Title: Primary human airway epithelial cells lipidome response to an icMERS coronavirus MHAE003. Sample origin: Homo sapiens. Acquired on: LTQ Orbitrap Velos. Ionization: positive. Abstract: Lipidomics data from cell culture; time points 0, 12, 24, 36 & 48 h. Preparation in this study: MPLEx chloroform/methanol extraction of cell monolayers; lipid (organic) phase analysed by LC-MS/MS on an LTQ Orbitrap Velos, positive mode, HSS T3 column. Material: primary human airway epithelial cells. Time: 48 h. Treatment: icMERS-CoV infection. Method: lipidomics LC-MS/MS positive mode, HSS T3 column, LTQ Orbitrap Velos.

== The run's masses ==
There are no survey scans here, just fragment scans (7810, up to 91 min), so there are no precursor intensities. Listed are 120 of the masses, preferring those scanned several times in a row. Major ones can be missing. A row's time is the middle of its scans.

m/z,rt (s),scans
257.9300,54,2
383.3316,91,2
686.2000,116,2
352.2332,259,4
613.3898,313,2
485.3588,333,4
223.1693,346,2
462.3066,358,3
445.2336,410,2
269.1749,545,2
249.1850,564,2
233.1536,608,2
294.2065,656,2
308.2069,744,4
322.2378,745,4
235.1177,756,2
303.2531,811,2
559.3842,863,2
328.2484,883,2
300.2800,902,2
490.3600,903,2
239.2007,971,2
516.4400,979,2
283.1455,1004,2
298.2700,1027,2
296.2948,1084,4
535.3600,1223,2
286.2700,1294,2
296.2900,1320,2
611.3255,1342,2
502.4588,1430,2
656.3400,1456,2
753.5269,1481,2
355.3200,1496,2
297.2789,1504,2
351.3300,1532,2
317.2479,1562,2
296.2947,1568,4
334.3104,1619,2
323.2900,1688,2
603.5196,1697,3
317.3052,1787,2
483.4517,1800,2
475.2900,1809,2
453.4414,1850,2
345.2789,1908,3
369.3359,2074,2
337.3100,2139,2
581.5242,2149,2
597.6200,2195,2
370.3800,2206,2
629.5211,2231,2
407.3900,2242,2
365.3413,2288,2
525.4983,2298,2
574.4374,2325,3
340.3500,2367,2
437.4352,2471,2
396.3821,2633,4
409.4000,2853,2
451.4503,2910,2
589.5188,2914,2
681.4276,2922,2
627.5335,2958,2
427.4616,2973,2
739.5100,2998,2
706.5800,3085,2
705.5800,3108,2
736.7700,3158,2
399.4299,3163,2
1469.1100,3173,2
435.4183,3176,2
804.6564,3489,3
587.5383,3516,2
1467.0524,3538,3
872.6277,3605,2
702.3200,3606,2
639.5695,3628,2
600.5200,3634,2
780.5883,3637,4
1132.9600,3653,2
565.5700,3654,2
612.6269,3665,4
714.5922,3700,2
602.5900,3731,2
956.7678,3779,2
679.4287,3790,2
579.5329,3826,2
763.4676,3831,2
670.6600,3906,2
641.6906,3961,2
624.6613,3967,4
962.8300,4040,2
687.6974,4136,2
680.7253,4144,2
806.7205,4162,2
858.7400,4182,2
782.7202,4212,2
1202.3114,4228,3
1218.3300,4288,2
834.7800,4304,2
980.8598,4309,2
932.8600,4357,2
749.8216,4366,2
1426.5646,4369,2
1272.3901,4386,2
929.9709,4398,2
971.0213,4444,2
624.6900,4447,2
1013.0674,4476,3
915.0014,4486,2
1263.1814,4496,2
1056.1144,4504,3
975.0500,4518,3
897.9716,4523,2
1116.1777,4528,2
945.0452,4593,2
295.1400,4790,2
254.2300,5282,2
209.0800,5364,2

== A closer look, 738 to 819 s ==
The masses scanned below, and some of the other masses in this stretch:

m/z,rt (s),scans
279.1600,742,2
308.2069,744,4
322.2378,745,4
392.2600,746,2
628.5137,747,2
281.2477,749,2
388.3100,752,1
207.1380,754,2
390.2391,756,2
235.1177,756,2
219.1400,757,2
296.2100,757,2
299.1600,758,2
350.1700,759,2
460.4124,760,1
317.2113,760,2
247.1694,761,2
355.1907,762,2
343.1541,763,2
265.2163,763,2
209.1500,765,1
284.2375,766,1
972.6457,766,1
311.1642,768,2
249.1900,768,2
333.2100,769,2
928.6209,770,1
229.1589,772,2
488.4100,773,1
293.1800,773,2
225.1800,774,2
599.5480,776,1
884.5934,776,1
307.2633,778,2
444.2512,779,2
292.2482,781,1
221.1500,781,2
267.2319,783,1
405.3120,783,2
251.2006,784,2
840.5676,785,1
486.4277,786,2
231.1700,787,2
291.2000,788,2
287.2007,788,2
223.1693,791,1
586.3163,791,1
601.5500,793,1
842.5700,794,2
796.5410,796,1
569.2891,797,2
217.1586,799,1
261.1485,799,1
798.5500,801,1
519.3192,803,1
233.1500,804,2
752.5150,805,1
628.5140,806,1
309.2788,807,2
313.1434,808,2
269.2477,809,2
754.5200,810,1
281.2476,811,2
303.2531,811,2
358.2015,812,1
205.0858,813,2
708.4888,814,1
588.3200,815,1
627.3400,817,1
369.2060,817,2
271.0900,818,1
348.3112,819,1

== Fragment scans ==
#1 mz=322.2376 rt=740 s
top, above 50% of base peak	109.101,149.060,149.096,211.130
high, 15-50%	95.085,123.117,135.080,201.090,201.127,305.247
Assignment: Formula candidates: C19H32NO3+, score 0.18. Fragments with one fitting formula: 123.117 C9H15+, 109.101 C8H13+, 95.085 C7H11+.

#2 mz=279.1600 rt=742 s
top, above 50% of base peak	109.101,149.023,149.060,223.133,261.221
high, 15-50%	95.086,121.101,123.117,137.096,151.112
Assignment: C16H23O4+; most likely C16H22O4 as [M+H]+. No structure assigned. Confidence 0.97. Class: Benzene and substituted derivatives.
Annotated peaks:
  95.086 C7H11+ (loss of C9H12O4)
  109.101 C8H13+ (loss of C8H10O4)
  121.101 C9H13+ (loss of C7H10O4)
  123.117 C9H15+ (loss of C7H8O4)
  137.096 C9H13O+ (loss of C7H10O3)
  149.023 C8H5O3+ (loss of C8H18O)
  149.060 C9H9O2+ (loss of C7H14O2)
  151.112 C10H15O+ (loss of C6H8O3)
  223.133 C13H19O3+ (loss of C3H4O)
Structure candidates for C16H22O4 [M+H]+, most likely first:
  19% Dibutyl phthalate, CCCCOC(=O)c1ccccc1C(=O)OCCCC
  12% Diisobutyl phthalate, CC(C)COC(=O)c1ccccc1C(=O)OCC(C)C
  69% not listed

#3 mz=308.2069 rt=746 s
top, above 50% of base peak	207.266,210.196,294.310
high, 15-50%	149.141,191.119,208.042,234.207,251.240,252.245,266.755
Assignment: Best ion formula, uncertain: C14H30NO6+. Another ion of the same compound would help confirm this. Some main peaks are unassigned, so the spectrum may be mixed.

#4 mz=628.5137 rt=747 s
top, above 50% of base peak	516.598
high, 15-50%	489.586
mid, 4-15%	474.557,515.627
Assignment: Likely inorganic or metal-containing ion. This scan alone may not settle the call. Confidence 0.78.

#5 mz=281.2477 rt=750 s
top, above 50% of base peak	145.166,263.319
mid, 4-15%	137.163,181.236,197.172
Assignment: Ion formula C18H33O2+; adduct and structure open. This scan alone may not settle the call. Some main peaks are unassigned, so the spectrum may be mixed.

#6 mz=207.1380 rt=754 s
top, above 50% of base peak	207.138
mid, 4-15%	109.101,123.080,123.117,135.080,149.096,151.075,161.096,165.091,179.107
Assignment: C13H19O2+; most likely C13H18O2 as [M+H]+. No structure assigned. Confidence 0.77.
Annotated peaks:
  109.101 C8H13+ (loss of C5H6O2)
  123.080 C8H11O+ (loss of C5H8O)
  123.117 C9H15+ (loss of C4H4O2)
  135.080 C9H11O+ (loss of C4H8O)
  149.096 C10H13O+ (loss of C3H6O)
  151.075 C9H11O2+ (loss of C4H8)
  161.096 C11H13O+ (loss of C2H6O)
  165.091 C10H13O2+ (loss of C3H6)
  179.107 C11H15O2+ (loss of C2H4)
  207.138 precursor

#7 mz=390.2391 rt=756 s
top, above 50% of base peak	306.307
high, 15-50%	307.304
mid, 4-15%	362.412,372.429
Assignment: Ion formula C21H32N3O4+; adduct and structure open. This scan alone may not settle the call. Some main peaks are unassigned, so the spectrum may be mixed.

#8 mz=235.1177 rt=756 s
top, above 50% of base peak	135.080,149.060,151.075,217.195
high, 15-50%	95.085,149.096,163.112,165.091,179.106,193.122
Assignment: Fragments with one fitting formula: 95.085 C7H11+.

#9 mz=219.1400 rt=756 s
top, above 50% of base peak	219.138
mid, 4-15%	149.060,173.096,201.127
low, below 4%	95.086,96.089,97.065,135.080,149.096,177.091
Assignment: C14H19O2+; most likely C14H18O2 as [M+H]+. No structure assigned. Confidence 0.75.
Annotated peaks:
  95.086 C7H11+ (loss of C7H8O2)
  97.065 C6H9O+ (loss of C8H10O)
  135.080 C9H11O+ (loss of C5H8O)
  149.060 C9H9O2+ (loss of C5H10)
  149.096 C10H13O+ (loss of C4H6O)
  173.096 C12H13O+ (loss of C2H6O)
  177.091 C11H13O2+ (loss of C3H6)
  201.127 C14H17O+ (loss of H2O)
  219.138 precursor

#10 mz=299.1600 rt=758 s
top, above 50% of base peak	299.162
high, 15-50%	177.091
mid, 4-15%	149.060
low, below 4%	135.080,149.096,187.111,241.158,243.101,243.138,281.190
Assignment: Formula candidates: C14H23N2O5+, score 0.15.

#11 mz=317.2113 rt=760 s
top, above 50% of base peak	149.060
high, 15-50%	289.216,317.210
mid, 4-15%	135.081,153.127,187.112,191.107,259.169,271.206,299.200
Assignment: Ion formula C20H29O3+; adduct and structure open. Confidence 0.99.
Annotated peaks:
  135.081 C9H11O+ (loss of C11H18O2)
  149.060 C9H9O2+ (loss of C11H20O)
  153.127 C10H17O+ (loss of C10H12O2)
  187.112 C13H15O+ (loss of C7H14O2)
  191.107 C12H15O2+ (loss of C8H14O)
  259.169 C17H23O2+ (loss of C3H6O)
  271.206 C19H27O+ (loss of CH2O2)
  289.216 C19H29O2+ (loss of CO)
  299.200 C20H27O2+ (loss of H2O)
  317.210 precursor

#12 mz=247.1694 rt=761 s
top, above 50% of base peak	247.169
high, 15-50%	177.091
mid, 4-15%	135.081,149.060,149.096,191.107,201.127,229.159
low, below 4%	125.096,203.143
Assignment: Ion formula C16H23O2+; adduct and structure open. Confidence 1.00.
Annotated peaks:
  125.096 C8H13O+ (loss of C8H10O)
  135.081 C9H11O+ (loss of C7H12O)
  149.060 C9H9O2+ (loss of C7H14)
  149.096 C10H13O+ (loss of C6H10O)
  177.091 C11H13O2+ (loss of C5H10)
  191.107 C12H15O2+ (loss of C4H8)
  201.127 C14H17O+ (loss of C2H6O)
  203.143 C14H19O+ (loss of C2H4O)
  229.159 C16H21O+ (loss of H2O)
  247.169 precursor

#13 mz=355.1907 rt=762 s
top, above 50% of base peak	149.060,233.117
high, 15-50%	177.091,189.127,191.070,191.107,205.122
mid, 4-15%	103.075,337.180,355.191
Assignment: Ion formula C22H27O4+; adduct and structure open. Confidence 1.00.
Annotated peaks:
  103.075 C5H11O2+
  149.060 C9H9O2+
  177.091 C11H13O2+ (loss of C11H14O2)
  189.127 C13H17O+ (loss of C9H10O3)
  191.070 C11H11O3+ (loss of C11H16O)
  191.107 C12H15O2+ (loss of C10H12O2)
  205.122 C13H17O2+ (loss of C9H10O2)
  233.117 C14H17O3+ (loss of C8H10O)
  337.180 C22H25O3+ (loss of H2O)
  355.191 precursor

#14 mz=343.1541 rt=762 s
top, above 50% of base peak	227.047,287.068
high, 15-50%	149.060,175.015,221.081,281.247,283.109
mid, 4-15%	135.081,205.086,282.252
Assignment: Likely metal adduct ion. Confidence 0.52.

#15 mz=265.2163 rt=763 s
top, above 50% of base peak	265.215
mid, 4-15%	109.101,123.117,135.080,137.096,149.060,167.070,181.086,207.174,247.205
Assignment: Ion formula C17H29O2+; adduct and structure open. Confidence 0.99.
Annotated peaks:
  109.101 C8H13+ (loss of C9H16O2)
  123.117 C9H15+ (loss of C8H14O2)
  135.080 C9H11O+ (loss of C8H18O)
  137.096 C9H13O+ (loss of C8H16O)
  207.174 C14H23O+ (loss of C3H6O)
  247.205 C17H27O+ (loss of H2O)
  265.215 precursor

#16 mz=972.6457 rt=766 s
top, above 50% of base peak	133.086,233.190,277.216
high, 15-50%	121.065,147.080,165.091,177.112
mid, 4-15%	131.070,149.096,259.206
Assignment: C48H94NO18+; most likely C48H90O18 as [M+NH4]+. No structure assigned. Confidence 0.71.
Annotated peaks:
  121.065 C8H9O+
  131.070 C6H11O3+
  133.086 C6H13O3+
  147.080 C10H11O+
  149.096 C10H13O+
  165.091 C10H13O2+
  177.112 C8H17O4+
  233.190 C16H25O+
  259.206 C18H27O+
  277.216 C18H29O2+
Structure candidates for C48H90O18 [M+NH4]+, most likely first:
  20% CC(C)(C)CC(C)(C)c1ccc(OCCOCCOCCOCCOCCOCCOCCOCCOCCOCCOCCOCCOCCOCCOCCOCCOCCO)cc1
  18% CCCCCCCCc1ccc(OCCOCCOCCOCCOCCOCCOCCOCCOCCOCCOCCOCCOCCOCCOCCOCCOCCO)cc1
  62% not listed

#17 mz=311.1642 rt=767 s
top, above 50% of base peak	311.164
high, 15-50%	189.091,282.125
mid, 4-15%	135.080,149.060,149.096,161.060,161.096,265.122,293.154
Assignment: Ion formula C20H23O3+; adduct and structure open. Confidence 1.00.
Annotated peaks:
  135.080 C9H11O+ (loss of C11H12O2)
  149.060 C9H9O2+ (loss of C11H14O)
  149.096 C10H13O+ (loss of C10H10O2)
  161.060 C10H9O2+ (loss of C10H14O)
  161.096 C11H13O+ (loss of C9H10O2)
  189.091 C12H13O2+ (loss of C8H10O)
  265.122 C18H17O2+ (loss of C2H6O)
  282.125 C18H18O3+•
  293.154 C20H21O2+ (loss of H2O)
  311.164 precursor

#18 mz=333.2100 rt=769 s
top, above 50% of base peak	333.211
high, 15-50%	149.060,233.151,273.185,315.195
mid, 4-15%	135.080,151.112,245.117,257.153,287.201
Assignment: Likely calcium adduct ion: CaC16H36NOCl+. Confidence 0.55.

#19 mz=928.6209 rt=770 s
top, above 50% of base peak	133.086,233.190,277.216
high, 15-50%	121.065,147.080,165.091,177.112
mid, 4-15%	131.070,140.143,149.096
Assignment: C46H90NO17+; most likely C46H86O17 as [M+NH4]+. No structure assigned. Confidence 0.76.
Annotated peaks:
  121.065 C8H9O+
  131.070 C6H11O3+
  133.086 C6H13O3+
  147.080 C10H11O+
  149.096 C10H13O+
  165.091 C10H13O2+
  177.112 C8H17O4+
  233.190 C16H25O+
  277.216 C18H29O2+
Structure candidates for C46H86O17 [M+NH4]+, most likely first:
  27% CC(C)(C)CC(C)(C)c1ccc(OCCOCCOCCOCCOCCOCCOCCOCCOCCOCCOCCOCCOCCOCCOCCOCCO)cc1
  13% CCCCCCCCc1ccc(OCCOCCOCCOCCOCCOCCOCCOCCOCCOCCOCCOCCOCCOCCOCCOCCO)cc1
  60% not listed

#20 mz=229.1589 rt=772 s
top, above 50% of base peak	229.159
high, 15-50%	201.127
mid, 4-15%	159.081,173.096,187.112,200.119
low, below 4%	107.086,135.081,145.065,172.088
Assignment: Ion formula C16H21O+; adduct and structure open. Confidence 0.99.
Annotated peaks:
  107.086 C8H11+ (loss of C8H10O)
  135.081 C9H11O+ (loss of C7H10)
  145.065 C10H9O+ (loss of C6H12)
  159.081 C11H11O+ (loss of C5H10)
  173.096 C12H13O+ (loss of C4H8)
  187.112 C13H15O+ (loss of C3H6)
  200.119 C14H16O+•
  201.127 C14H17O+ (loss of C2H4)
  229.159 precursor

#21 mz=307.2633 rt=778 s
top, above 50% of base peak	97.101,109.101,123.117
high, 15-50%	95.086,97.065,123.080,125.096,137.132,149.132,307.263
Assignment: C20H35O2+; most likely C20H34O2 as [M+H]+. No structure assigned. Confidence 0.87.
Annotated peaks:
  95.086 C7H11+
  97.065 C6H9O+
  97.101 C7H13+
  109.101 C8H13+ (loss of C12H22O2)
  123.080 C8H11O+ (loss of C12H24O)
  123.117 C9H15+ (loss of C11H20O2)
  125.096 C8H13O+ (loss of C12H22O)
  137.132 C10H17+ (loss of C10H18O2)
  149.132 C11H17+ (loss of C9H18O2)
  307.263 precursor

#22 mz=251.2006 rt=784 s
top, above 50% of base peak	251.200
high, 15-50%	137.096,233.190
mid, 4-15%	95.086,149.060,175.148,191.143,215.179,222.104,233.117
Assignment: Ion formula C16H27O2+; adduct and structure open. Confidence 1.00.
Annotated peaks:
  95.086 C7H11+ (loss of C9H16O2)
  137.096 C9H13O+ (loss of C7H14O)
  175.148 C13H19+ (loss of C3H8O2)
  191.143 C13H19O+ (loss of C3H8O)
  215.179 C16H23+ (loss of 2 H2O)
  233.190 C16H25O+ (loss of H2O)
  251.200 precursor

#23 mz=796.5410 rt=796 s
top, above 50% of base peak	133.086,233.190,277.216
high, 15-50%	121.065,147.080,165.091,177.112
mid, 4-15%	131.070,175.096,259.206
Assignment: C40H78NO14+; most likely C40H74O14 as [M+NH4]+. No structure assigned. Confidence 0.92.
Annotated peaks:
  121.065 C8H9O+
  131.070 C6H11O3+
  133.086 C6H13O3+
  147.080 C10H11O+
  165.091 C10H13O2+
  175.096 C8H15O4+
  177.112 C8H17O4+
  233.190 C16H25O+
  259.206 C18H27O+
  277.216 C18H29O2+
Structure candidates for C40H74O14 [M+NH4]+, most likely first:
  46% Triton X-100.13, CC(C)(C)CC(C)(C)c1ccc(OCCOCCOCCOCCOCCOCCOCCOCCOCCOCCOCCOCCOCCO)cc1
  13% CCCCCCCCc1ccc(OCCOCCOCCOCCOCCOCCOCCOCCOCCOCCOCCOCCOCCO)cc1
  41% not listed

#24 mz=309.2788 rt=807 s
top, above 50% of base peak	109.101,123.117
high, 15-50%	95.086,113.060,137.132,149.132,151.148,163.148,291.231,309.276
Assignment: C20H37O2+; most likely C20H36O2 as [M+H]+. No structure assigned. Confidence 0.78.
Annotated peaks:
  95.086 C7H11+
  109.101 C8H13+
  113.060 C6H9O2+ (loss of C14H28)
  123.117 C9H15+ (loss of C11H22O2)
  137.132 C10H17+ (loss of C10H20O2)
  149.132 C11H17+ (loss of C9H20O2)
  151.148 C11H19+ (loss of C9H18O2)
  163.148 C12H19+ (loss of C8H18O2)
  309.276 precursor

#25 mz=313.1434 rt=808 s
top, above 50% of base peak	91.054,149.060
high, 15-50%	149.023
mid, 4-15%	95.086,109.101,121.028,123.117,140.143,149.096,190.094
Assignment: Tentatively Benzyl butyl phthalate, CCCCOC(=O)c1ccccc1C(=O)OCc1ccccc1 or a related isomer (C19H20O4, [M+H]+). Confidence 0.69. Class: Benzene and substituted derivatives.
Annotated peaks:
  91.054 C7H7+
  95.086 C7H11+
  109.101 C8H13+
  121.028 C7H5O2+ (loss of C12H16O2)
  123.117 C9H15+ (loss of C10H6O4)
  149.023 C8H5O3+ (loss of C11H16O)
  149.060 C9H9O2+ (loss of C10H12O2)
  149.096 C10H13O+ (loss of C9H8O3)

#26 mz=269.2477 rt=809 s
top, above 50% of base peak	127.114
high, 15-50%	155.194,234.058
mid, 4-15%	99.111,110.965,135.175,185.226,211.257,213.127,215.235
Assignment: Best ion formula, uncertain: C17H33O2+. This scan alone may not settle the call. Some main peaks are unassigned, so the spectrum may be mixed.

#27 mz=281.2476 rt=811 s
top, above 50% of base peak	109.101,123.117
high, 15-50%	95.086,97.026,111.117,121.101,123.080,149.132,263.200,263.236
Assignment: Best ion formula, uncertain: C18H33O2+. This scan alone may not settle the call. Confidence 0.68.
Annotated peaks:
  95.086 C7H11+ (loss of C11H22O2)
  109.101 C8H13+ (loss of C10H20O2)
  111.117 C8H15+ (loss of C10H18O2)
  121.101 C9H13+ (loss of C9H20O2)
  123.080 C8H11O+ (loss of C10H22O)
  123.117 C9H15+ (loss of C9H18O2)
  149.132 C11H17+ (loss of C7H16O2)
  263.236 C18H31O+ (loss of H2O)

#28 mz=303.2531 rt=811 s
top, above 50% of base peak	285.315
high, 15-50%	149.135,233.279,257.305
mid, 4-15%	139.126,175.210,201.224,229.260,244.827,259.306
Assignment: Best ion formula, uncertain: C17H35O4+. This scan alone may not settle the call. Some main peaks are unassigned, so the spectrum may be mixed.

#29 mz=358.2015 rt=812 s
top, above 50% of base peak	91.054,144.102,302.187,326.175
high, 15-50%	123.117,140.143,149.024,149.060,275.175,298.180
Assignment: Best ion formula, uncertain: C21H28NO4+. Confidence 0.79.
Annotated peaks:
  91.054 C7H7+
  123.117 C9H15+
  140.143 C9H18N+
  144.102 C7H14NO2+
  149.024 C8H5O3+
  149.060 C9H9O2+
  298.180 C19H24NO2+ (loss of C2H4O2)
  302.187 C19H26O3+•
  326.175 C20H24NO3+ (loss of CH4O)

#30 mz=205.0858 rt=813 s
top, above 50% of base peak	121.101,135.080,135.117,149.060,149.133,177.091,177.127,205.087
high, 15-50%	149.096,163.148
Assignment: Best ion formula, uncertain: C12H13O3+. Confidence 0.62.
Annotated peaks:
  121.101 C9H13+ (loss of C3O3)
  135.080 C9H11O+ (loss of C3H2O2)
  149.060 C9H9O2+ (loss of C3H4O)
  149.096 C10H13O+ (loss of C2O2)
  177.091 C11H13O2+ (loss of CO)
  205.087 precursor
Structure candidates for C12H14O4 [M+H-H2O]+, most likely first:
  23% 4-(4-ethoxyphenyl)-4-oxobutanoic acid, CCOc1ccc(C(=O)CCC(=O)O)cc1
  77% not listed

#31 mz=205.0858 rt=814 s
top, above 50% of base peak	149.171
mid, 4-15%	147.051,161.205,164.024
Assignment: Ion formula C12H13O3+; adduct and structure open. This scan alone may not settle the call. Some main peaks are unassigned, so the spectrum may be mixed.

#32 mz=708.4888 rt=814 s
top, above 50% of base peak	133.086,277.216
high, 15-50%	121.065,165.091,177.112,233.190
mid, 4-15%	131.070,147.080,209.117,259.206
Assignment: C36H70NO12+; most likely C36H66O12 as [M+NH4]+. No structure assigned. Confidence 0.90.
Annotated peaks:
  121.065 C8H9O+
  131.070 C6H11O3+
  133.086 C6H13O3+
  147.080 C10H11O+
  165.091 C10H13O2+
  177.112 C8H17O4+
  209.117 C12H17O3+
  233.190 C16H25O+
  259.206 C18H27O+
  277.216 C18H29O2+
Structure candidates for C36H66O12 [M+NH4]+, most likely first:
  44% Octoxynol-11, CC(C)(C)CC(C)(C)c1ccc(OCCOCCOCCOCCOCCOCCOCCOCCOCCOCCOCCO)cc1
  20% CCCCCCCCc1ccc(OCCOCCOCCOCCOCCOCCOCCOCCOCCOCCOCCO)cc1
  36% not listed

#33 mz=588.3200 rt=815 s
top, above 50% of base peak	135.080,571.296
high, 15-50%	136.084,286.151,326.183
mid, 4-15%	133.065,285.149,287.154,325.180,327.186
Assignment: Losses from the precursor: NH3 to 571.296.

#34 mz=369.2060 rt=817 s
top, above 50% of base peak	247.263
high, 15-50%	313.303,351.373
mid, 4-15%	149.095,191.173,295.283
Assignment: Ion formula C23H29O4+; adduct and structure open. This scan alone may not settle the call. Some main peaks are unassigned, so the spectrum may be mixed.

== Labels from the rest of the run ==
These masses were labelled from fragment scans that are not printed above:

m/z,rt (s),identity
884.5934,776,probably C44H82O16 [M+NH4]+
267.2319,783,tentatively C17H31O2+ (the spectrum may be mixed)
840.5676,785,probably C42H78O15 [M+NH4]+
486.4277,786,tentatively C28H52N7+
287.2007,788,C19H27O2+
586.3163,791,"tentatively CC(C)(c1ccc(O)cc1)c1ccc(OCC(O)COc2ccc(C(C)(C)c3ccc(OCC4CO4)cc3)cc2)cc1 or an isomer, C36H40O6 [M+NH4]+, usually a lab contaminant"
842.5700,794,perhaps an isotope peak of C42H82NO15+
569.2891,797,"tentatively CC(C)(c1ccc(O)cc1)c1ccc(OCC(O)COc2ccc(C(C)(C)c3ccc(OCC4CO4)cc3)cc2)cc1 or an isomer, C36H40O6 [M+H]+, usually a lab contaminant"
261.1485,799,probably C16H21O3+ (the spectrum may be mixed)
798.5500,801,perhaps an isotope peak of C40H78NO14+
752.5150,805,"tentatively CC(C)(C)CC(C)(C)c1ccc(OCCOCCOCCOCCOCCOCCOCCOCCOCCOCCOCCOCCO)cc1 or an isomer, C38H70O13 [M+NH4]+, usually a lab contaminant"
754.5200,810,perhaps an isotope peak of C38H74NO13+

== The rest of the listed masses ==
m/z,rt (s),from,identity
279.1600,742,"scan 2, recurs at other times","probably C16H22O4 [M+H]+ (perhaps background, or a peak's tail)"
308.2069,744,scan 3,tentatively C14H30NO6+ (the spectrum may be mixed)
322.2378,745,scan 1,unassigned
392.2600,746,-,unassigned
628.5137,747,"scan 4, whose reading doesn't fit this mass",unassigned
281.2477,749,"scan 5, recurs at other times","probably C18H33O2+ (the spectrum may be mixed) (perhaps background, or a peak's tail)"
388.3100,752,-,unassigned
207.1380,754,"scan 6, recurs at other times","probably C13H18O2 [M+H]+ (perhaps background, or a peak's tail)"
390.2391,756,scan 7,probably C21H32N3O4+ (the spectrum may be mixed)
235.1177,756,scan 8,unassigned
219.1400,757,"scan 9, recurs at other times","probably C14H18O2 [M+H]+ (perhaps background, or a peak's tail)"
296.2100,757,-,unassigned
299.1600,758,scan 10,unassigned
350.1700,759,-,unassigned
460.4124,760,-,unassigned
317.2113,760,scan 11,C20H29O3+
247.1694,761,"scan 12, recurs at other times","C16H23O2+ (perhaps background, or a peak's tail)"
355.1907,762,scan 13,C22H27O4+
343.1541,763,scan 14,probably a metal adduct ion
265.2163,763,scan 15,C17H29O2+
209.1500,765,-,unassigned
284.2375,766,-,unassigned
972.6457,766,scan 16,probably C48H90O18 [M+NH4]+
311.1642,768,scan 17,C20H23O3+
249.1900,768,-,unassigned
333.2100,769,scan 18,probably a calcium adduct ion
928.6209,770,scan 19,probably C46H86O17 [M+NH4]+
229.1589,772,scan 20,C16H21O+
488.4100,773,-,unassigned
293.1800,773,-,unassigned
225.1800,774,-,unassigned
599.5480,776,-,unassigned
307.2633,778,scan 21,probably C20H34O2 [M+H]+
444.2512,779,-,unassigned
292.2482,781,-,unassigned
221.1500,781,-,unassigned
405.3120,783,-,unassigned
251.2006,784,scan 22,C16H27O2+
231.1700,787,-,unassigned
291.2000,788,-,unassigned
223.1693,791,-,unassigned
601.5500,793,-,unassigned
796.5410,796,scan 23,probably C40H74O14 [M+NH4]+
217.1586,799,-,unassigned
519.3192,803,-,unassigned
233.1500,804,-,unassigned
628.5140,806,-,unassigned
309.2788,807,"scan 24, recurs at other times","probably C20H36O2 [M+H]+ (perhaps background, or a peak's tail)"
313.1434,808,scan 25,"tentatively Benzyl butyl phthalate or an isomer, C19H20O4 [M+H]+, usually a lab contaminant"
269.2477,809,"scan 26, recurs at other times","tentatively C17H33O2+ (the spectrum may be mixed) (perhaps background, or a peak's tail)"
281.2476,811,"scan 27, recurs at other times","tentatively C18H33O2+ (perhaps background, or a peak's tail)"
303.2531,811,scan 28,tentatively C17H35O4+ (the spectrum may be mixed)
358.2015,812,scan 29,tentatively C21H28NO4+
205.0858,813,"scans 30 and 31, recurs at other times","tentatively C12H13O3+ (perhaps background, or a peak's tail)"
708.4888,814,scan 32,probably C36H66O12 [M+NH4]+
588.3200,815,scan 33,unassigned
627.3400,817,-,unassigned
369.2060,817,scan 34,probably C23H29O4+ (the spectrum may be mixed)
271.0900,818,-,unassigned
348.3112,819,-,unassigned